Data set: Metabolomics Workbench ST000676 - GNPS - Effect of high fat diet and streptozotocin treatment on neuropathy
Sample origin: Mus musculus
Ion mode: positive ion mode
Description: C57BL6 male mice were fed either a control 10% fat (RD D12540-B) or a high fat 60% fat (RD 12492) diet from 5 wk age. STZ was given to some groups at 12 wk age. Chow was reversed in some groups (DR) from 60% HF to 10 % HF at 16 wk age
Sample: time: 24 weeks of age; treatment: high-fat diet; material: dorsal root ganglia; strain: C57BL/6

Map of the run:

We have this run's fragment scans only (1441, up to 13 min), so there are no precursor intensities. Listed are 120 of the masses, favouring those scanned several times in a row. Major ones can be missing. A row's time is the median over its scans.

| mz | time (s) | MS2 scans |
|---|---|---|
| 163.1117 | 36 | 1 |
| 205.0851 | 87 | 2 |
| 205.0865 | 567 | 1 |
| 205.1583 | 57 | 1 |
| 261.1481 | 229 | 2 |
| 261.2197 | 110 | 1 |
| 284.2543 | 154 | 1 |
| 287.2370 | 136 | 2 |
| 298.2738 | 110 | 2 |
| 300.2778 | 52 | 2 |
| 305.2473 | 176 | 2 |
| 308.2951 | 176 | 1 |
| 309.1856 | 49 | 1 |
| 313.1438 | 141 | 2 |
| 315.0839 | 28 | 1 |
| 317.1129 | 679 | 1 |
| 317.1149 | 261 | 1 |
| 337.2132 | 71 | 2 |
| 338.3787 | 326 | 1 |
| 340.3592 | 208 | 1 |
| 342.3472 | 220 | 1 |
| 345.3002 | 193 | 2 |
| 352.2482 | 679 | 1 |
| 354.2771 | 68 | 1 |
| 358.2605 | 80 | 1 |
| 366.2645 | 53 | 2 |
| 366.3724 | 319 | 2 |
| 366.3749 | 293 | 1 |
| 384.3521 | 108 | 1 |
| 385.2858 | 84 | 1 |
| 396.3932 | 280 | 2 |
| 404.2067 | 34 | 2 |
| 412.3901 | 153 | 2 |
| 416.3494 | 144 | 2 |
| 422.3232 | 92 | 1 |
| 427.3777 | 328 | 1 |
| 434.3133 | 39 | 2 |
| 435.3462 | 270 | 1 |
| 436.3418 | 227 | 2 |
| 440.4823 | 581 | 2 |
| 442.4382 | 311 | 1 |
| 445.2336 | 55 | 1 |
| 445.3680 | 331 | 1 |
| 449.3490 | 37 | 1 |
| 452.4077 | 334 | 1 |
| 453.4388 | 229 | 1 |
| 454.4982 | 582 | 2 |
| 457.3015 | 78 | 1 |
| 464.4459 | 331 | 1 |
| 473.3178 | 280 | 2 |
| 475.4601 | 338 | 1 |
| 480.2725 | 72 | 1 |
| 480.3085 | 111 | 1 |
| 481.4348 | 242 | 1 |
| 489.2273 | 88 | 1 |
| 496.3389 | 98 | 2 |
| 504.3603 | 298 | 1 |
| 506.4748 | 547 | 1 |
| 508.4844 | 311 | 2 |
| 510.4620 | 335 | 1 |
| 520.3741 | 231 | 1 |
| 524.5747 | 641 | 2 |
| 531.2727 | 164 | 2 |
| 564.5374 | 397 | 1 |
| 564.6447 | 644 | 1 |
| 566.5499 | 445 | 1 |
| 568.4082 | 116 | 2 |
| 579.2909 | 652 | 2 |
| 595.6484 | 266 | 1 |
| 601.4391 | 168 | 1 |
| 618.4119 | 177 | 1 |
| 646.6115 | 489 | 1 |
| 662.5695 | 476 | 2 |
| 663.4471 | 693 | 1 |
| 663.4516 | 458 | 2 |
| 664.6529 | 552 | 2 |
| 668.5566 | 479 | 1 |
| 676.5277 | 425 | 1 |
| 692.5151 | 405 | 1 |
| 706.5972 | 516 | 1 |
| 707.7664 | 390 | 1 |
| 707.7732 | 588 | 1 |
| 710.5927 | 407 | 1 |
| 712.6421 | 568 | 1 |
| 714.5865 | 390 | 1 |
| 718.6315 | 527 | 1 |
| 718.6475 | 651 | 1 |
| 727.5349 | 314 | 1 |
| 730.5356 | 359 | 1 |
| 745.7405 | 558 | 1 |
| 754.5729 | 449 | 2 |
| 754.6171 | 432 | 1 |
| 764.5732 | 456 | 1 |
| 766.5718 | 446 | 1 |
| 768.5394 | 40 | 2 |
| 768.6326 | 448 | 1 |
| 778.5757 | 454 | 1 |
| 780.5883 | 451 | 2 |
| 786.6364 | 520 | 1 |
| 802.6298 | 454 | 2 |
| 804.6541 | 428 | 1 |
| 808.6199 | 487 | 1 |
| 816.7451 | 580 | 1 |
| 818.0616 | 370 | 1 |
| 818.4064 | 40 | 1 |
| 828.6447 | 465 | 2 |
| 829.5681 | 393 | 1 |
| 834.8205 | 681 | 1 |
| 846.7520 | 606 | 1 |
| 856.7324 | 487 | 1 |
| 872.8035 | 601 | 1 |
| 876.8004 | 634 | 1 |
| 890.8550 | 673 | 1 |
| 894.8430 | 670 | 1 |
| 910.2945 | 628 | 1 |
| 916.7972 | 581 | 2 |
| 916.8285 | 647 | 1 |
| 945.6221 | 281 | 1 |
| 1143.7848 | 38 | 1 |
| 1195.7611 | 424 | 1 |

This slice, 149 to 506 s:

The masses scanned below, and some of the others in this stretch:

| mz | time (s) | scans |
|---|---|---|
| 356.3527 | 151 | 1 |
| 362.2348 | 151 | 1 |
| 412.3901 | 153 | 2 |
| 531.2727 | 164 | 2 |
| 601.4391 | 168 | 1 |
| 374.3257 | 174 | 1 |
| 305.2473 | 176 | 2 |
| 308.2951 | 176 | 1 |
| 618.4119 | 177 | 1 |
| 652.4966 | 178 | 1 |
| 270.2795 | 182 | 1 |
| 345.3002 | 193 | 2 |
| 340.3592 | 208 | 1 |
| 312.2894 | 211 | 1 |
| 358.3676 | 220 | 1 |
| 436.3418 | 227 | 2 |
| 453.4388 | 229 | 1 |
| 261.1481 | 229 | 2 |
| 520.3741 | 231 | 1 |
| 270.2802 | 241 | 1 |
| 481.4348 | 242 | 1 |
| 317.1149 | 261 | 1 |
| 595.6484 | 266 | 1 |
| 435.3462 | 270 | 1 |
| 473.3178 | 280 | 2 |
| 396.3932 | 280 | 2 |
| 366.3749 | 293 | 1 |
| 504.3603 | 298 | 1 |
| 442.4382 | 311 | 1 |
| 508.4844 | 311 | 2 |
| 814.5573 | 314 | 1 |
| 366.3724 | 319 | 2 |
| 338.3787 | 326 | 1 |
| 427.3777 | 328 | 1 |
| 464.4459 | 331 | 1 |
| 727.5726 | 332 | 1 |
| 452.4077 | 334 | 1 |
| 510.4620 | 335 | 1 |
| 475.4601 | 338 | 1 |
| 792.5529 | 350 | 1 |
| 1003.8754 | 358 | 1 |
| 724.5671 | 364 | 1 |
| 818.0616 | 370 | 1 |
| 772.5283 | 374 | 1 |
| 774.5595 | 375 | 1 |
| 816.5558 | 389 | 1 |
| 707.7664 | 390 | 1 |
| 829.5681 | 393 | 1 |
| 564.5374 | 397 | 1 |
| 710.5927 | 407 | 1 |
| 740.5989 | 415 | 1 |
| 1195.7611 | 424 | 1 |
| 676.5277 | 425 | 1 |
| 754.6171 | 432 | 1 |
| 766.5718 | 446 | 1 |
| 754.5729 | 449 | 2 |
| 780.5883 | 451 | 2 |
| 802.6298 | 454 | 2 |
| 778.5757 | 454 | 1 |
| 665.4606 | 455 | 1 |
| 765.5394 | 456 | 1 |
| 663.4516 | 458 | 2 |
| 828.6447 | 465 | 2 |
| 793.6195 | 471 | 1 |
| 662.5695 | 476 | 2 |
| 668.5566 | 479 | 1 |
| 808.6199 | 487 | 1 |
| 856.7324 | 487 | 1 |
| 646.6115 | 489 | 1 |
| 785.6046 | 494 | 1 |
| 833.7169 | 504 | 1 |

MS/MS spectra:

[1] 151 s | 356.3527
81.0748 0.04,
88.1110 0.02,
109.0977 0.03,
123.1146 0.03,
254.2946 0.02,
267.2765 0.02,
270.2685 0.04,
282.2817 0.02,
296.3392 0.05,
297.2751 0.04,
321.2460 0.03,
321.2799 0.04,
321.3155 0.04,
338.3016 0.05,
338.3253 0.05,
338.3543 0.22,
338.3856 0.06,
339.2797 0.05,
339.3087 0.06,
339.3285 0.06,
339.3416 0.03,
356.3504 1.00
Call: Best ion formula, uncertain: C22H46NO2+.

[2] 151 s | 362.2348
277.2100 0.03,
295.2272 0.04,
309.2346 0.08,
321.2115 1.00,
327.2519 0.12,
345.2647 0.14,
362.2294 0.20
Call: Tentative formulas, best first: C18H36NO4S+ 0.08. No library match.

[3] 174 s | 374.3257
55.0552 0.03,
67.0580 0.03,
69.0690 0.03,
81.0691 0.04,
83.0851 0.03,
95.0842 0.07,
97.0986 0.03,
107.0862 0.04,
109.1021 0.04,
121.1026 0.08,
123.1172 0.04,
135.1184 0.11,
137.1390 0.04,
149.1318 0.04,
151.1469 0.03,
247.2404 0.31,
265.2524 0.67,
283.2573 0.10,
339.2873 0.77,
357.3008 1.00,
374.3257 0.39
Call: Ion formula C21H44NO4+; adduct and structure open. Another ion of the same compound would help confirm this.
Annotated peaks:
- m/z 374.3257 C21H44NO4+ precursor
- m/z 357.3008 C21H41O4+ (NH3 lost)
- m/z 265.2524 C18H33O+
- m/z 107.0862 C8H11+
- m/z 81.0691 C6H9+

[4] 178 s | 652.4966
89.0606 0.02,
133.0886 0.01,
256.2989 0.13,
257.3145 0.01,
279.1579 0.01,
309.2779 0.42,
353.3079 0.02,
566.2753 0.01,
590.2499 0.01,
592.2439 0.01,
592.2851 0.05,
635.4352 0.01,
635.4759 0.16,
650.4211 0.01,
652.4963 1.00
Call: Ion formula C34H70NO10+; adduct and structure open.
Annotated peaks:
- m/z 652.4963 C34H70NO10+ precursor
- m/z 635.4759 C34H67O10+ (NH3 lost)
- m/z 309.2779 C20H37O2+
- m/z 256.2989 C17H38N+

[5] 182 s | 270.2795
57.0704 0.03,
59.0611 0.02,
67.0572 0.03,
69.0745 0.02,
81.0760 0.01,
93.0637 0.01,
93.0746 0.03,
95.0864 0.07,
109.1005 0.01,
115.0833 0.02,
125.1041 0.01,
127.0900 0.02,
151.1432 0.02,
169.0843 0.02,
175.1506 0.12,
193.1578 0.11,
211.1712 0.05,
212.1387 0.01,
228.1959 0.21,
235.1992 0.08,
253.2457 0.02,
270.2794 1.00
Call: Best ion formula, uncertain: C17H36NO+. This spectrum alone may not be enough to confirm it.

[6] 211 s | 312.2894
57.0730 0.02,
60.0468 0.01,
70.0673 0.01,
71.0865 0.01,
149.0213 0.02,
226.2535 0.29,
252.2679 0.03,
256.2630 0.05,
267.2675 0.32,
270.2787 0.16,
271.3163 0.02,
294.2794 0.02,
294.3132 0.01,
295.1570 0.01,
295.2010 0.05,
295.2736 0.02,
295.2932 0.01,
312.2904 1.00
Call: Best ion formula, uncertain: C19H38NO2+.
Annotated peaks:
- m/z 312.2904 C19H38NO2+ precursor
- m/z 294.2794 C19H36NO+ (H2O lost)
- m/z 270.2787 C17H36NO+ (C2H2O lost)
- m/z 267.2675 C18H35O+ (CH3NO lost)
- m/z 256.2630 C16H34NO+ (C3H4O lost)
- m/z 252.2679 C17H34N+ (C2H4O2 lost)
- m/z 226.2535 C15H32N+ (C4H6O2 lost)
- m/z 71.0865 C5H11+

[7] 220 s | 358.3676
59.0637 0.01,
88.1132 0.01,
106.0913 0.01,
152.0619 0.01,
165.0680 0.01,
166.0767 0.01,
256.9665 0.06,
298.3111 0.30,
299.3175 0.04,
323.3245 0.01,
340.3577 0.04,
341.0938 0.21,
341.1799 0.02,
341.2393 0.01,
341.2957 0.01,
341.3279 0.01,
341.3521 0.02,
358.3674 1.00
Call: Ion formula C22H48NO2+; adduct and structure open.
Annotated peaks:
- m/z 358.3674 C22H48NO2+ precursor
- m/z 340.3577 C22H46NO+ (H2O lost)
- m/z 298.3111 C19H40NO+ (C3H8O lost)

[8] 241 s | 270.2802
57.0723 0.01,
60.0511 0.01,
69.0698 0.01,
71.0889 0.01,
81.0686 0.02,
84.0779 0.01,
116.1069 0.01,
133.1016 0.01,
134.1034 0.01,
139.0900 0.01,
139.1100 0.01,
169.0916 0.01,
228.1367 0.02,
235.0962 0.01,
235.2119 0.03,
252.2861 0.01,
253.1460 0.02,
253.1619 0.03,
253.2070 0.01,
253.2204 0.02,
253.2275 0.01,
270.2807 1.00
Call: Fragments with one fitting formula: 69.0698 C5H9+. Formula: undetermined. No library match.

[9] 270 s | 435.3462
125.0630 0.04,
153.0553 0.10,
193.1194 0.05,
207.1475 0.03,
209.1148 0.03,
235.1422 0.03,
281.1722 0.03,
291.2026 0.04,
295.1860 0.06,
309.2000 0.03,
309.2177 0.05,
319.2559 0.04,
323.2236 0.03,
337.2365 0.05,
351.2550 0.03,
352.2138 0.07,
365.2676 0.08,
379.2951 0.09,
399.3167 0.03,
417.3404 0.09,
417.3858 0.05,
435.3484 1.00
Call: Best ion formula, uncertain: C27H47O4+.

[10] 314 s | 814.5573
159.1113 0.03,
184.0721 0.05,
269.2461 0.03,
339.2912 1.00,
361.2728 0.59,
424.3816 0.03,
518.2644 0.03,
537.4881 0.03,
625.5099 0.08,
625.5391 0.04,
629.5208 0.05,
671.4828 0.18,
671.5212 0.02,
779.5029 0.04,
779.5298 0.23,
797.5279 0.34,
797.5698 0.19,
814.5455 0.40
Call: Likely formula C44H77O10P ([M+NH4]+, ion C44H81NO10P+). Likely class: Glycerophospholipids.
Annotated peaks:
- m/z 361.2728 C23H37O3+
- m/z 339.2912 C21H39O3+

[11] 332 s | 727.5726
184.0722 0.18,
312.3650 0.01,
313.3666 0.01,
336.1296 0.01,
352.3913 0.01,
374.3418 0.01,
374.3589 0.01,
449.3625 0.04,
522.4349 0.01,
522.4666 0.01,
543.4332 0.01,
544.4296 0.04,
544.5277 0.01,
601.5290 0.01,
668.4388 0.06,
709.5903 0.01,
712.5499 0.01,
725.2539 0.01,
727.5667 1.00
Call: [M+H]+ of SM 36:3;O2, C41H79N2O6P (rule-based lipid annotation).
Annotated peaks:
- m/z 727.5667 C41H80N2O6P+ precursor
- m/z 522.4666 C29H65NO4P+
- m/z 374.3418 C25H44NO+

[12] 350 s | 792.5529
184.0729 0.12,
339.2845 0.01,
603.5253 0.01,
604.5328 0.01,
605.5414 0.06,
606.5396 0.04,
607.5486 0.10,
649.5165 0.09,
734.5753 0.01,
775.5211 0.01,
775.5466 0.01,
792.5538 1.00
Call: Formula only (level 4): ion C45H79NO8P+; adduct uncertain.
Annotated peaks:
- m/z 792.5538 C45H79NO8P+ precursor
- m/z 607.5486 C42H71O2+ (C3H8NO6P lost)
- m/z 604.5328 C38H70NO4+ (C7H9O4P lost)
- m/z 184.0729 C5H15NO4P+

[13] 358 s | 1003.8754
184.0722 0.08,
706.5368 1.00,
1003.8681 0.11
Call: Tentatively the lipid PC 50:0 (C58H116NO8P, [M+NH4]+).
Annotated peaks:
- m/z 1003.8681 C58H120N2O8P+ precursor
- m/z 706.5368 C38H77NO8P+

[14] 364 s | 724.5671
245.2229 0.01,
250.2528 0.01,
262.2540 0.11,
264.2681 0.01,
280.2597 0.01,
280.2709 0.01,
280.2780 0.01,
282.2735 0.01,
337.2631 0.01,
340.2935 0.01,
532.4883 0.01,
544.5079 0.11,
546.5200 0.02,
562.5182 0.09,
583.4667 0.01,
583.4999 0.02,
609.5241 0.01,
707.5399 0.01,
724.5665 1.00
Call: [M+H]+ of C42H77NO8. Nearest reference: HexCer 18:2;O2/18:1; the fit is partial.
Annotated peaks:
- m/z 724.5665 C42H78NO8+ precursor
- m/z 562.5182 C36H68NO3+ (C6H10O5 lost)
- m/z 544.5079 C36H66NO2+ (C6H12O6 lost)
- m/z 264.2681 C18H34N+
- m/z 262.2540 C18H32N+
- m/z 250.2528 C17H32N+

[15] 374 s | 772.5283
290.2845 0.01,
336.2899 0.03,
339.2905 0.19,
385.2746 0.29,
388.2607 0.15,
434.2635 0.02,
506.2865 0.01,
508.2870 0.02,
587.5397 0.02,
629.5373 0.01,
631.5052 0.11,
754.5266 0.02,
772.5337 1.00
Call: [M+H]+ of C45H74NO7P. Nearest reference: PE O-40:9; the fit is partial.
Annotated peaks:
- m/z 772.5337 C45H75NO7P+ precursor
- m/z 388.2607 C20H39NO4P+
- m/z 385.2746 C25H37O3+
- m/z 290.2845 C20H36N+

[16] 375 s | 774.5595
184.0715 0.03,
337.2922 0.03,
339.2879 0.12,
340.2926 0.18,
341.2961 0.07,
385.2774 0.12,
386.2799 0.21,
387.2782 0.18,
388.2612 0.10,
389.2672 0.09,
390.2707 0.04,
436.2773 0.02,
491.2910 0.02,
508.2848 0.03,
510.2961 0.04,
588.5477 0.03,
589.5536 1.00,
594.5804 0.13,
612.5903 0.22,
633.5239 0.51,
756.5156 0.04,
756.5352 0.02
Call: Likely formula C42H80NO9P ([M+H]+, ion C42H81NO9P+). Likely class: Glycerophospholipids.
Annotated peaks:
- m/z 633.5239 C36H74O6P+ (C6H7NO3 lost)
- m/z 612.5903 C38H78NO4+ (C4H3O5P lost)
- m/z 594.5804 C38H76NO3+ (C4H5O6P lost)
- m/z 589.5536 C39H73O3+ (C3H8NO6P lost)
- m/z 389.2672 C24H37O4+
- m/z 388.2612 C20H39NO4P+
- m/z 387.2782 C24H37NO3+•
- m/z 386.2799 C21H41NO3P+
- m/z 385.2774 C28H35N+•
- m/z 339.2879 C21H39O3+

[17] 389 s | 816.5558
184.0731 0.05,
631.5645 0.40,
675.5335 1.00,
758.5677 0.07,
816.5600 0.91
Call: phosphatidylethanolamine; PE 42:8; C47H78NO8P; [M+H]+.
Annotated peaks:
- m/z 816.5600 C47H79NO8P+ precursor
- m/z 631.5645 C41H75O4+ (C6H4NO4P lost)

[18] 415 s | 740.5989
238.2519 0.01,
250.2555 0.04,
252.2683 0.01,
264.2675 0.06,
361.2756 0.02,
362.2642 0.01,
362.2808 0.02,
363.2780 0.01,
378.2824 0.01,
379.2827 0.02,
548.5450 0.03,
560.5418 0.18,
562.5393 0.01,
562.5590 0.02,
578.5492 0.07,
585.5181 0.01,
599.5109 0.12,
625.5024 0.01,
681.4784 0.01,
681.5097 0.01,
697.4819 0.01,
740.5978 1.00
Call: HexCer 18:1;O2/19:1, C43H81NO8, [M+H]+; hexosylceramide by its class-specific fragments.
Annotated peaks:
- m/z 740.5978 C43H82NO8+ precursor
- m/z 578.5492 C37H72NO3+ (C6H10O5 lost)
- m/z 562.5590 C37H72NO2+ (C6H10O6 lost)
- m/z 560.5418 C37H70NO2+ (C6H12O6 lost)
- m/z 379.2827 C23H39O4+
- m/z 362.2808 C23H38O3+•
- m/z 361.2756 C23H37O3+
- m/z 264.2675 C18H34N+
- m/z 252.2683 C17H34N+
- m/z 238.2519 C16H32N+

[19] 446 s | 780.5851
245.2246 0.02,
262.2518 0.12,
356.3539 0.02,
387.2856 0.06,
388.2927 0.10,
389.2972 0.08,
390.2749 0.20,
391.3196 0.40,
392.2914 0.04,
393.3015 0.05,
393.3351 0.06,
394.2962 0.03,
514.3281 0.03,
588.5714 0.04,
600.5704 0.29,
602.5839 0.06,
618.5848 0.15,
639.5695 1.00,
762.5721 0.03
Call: Precursor loses C2H8NO4P to 639.5695. Formula: undetermined. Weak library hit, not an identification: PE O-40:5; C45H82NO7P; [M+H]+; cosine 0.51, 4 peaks.

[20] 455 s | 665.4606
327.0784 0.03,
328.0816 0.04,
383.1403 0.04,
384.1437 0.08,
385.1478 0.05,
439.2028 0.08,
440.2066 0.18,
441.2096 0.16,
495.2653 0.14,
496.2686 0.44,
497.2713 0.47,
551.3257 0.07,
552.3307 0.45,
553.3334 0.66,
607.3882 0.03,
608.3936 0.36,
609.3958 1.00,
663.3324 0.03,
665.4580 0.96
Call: Best ion formula, uncertain: C42H64O4P+. The selected precursor is its M+2 isotope peak.

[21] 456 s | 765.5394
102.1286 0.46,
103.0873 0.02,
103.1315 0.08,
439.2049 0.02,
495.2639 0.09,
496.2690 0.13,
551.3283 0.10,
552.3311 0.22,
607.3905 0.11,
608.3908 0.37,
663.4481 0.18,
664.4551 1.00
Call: Best ion formula, uncertain: C42H79NaO8P+. Another ion of the same compound would help confirm this.

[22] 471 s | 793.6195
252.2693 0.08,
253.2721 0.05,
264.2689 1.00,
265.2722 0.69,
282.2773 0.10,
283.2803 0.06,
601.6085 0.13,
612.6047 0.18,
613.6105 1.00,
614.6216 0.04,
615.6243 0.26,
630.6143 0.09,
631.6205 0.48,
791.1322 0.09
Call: Best ion formula, uncertain: C46H86N2O6P+.

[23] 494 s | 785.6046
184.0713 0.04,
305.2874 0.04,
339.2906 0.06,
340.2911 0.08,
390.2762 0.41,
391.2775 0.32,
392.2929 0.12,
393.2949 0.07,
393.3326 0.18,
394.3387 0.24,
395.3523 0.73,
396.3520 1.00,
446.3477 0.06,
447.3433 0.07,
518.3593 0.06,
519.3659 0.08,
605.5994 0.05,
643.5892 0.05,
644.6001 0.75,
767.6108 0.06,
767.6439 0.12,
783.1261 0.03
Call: [M+H]+ of C45H85O8P; a weak lead is CCCCCC=CCC=CCCCCCCCCCCCC(=O)OC(COC(=O)CCCCCCCCCCCCCCCCC)COP(=O)(O)OCC or something close to it.
Annotated peaks:
- m/z 605.5994 C44H77+
- m/z 395.3523 C25H47O3+
- m/z 392.2929 C24H40O4+•
- m/z 390.2762 C24H38O4+•
- m/z 339.2906 C21H39O3+

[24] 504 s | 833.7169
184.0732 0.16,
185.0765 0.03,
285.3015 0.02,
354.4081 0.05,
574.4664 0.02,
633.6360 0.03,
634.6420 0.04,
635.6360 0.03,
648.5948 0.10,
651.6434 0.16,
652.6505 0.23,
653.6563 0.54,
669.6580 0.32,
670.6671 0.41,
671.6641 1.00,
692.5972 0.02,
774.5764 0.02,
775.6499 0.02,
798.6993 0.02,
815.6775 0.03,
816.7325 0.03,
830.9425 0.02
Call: Precursor loses C6H10O5 to 671.6641, C6H12O6 to 653.6563. Formula: undetermined. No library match.

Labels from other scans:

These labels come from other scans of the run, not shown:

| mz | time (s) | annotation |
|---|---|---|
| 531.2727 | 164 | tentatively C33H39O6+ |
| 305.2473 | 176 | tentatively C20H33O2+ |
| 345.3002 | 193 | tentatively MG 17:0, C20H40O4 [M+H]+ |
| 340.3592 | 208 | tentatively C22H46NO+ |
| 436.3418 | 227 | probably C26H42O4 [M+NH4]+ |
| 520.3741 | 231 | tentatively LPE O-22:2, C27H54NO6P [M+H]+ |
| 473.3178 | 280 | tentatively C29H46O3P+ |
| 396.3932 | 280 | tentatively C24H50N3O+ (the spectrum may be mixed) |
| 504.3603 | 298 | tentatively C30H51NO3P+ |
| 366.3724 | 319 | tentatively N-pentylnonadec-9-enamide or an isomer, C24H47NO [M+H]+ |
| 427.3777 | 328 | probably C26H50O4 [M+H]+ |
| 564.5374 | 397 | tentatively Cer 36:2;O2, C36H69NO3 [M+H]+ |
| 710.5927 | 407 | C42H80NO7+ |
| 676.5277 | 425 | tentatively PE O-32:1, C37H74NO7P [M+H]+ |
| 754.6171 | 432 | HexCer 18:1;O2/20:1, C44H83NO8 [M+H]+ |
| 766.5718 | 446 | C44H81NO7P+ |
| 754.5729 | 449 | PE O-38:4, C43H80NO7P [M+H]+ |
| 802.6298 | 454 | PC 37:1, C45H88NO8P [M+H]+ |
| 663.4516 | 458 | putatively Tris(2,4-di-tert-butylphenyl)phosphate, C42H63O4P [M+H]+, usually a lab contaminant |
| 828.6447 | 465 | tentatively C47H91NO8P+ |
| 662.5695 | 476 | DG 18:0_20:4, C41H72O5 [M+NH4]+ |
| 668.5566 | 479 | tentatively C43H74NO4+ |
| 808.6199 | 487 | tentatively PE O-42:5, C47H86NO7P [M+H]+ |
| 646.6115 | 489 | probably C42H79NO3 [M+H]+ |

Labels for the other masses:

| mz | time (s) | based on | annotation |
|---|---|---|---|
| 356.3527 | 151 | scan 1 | tentatively C22H46NO2+ |
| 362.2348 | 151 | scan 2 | unknown |
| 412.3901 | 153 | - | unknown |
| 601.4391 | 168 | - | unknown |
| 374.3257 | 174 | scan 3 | probably C21H44NO4+ |
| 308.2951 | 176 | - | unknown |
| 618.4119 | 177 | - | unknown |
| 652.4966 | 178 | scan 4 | C34H70NO10+ |
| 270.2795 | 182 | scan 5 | tentatively C17H36NO+ |
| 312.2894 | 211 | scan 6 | tentatively C19H38NO2+ |
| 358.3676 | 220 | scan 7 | C22H48NO2+ |
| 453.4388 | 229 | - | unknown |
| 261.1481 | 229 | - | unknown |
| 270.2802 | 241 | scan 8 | unknown |
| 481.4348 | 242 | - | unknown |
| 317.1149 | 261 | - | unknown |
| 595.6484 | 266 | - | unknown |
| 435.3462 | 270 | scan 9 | tentatively C27H47O4+ |
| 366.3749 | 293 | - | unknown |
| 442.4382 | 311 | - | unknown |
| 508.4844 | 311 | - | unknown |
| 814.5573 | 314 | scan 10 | probably C44H77O10P [M+NH4]+ |
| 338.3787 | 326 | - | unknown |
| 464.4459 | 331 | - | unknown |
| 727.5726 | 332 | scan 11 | SM 36:3;O2, C41H79N2O6P [M+H]+ |
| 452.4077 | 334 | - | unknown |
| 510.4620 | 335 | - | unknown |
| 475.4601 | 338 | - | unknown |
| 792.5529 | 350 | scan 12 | C45H79NO8P+ |
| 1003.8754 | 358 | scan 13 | tentatively PC 50:0, C58H116NO8P [M+NH4]+ |
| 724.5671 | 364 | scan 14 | tentatively HexCer 18:2;O2/18:1 or an isomer, C42H77NO8 [M+H]+ |
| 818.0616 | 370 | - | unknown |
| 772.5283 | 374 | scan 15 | tentatively PE O-40:9 or an isomer, C45H74NO7P [M+H]+ |
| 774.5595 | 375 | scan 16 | probably C42H80NO9P [M+H]+ |
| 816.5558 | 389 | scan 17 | PE 42:8, C47H78NO8P [M+H]+ |
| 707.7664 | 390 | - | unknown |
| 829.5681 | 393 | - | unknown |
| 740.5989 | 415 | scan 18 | HexCer 18:1;O2/19:1, C43H81NO8 [M+H]+ |
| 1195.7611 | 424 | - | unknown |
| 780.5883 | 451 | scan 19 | unknown |
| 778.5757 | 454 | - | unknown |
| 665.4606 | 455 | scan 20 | perhaps an isotope peak of C42H64O4P+ |
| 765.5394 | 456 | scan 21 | tentatively C42H79NaO8P+ |
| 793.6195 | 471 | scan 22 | tentatively C46H86N2O6P+ |
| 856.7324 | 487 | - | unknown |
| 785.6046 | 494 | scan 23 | tentatively CCCCCC=CCC=CCCCCCCCCCCCC(=O)OC(COC(=O)CCCCCCCCCCCCCCCCC)COP(=O)(O)OCC or an isomer, C45H85O8P [M+H]+ |
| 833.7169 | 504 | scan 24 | unknown |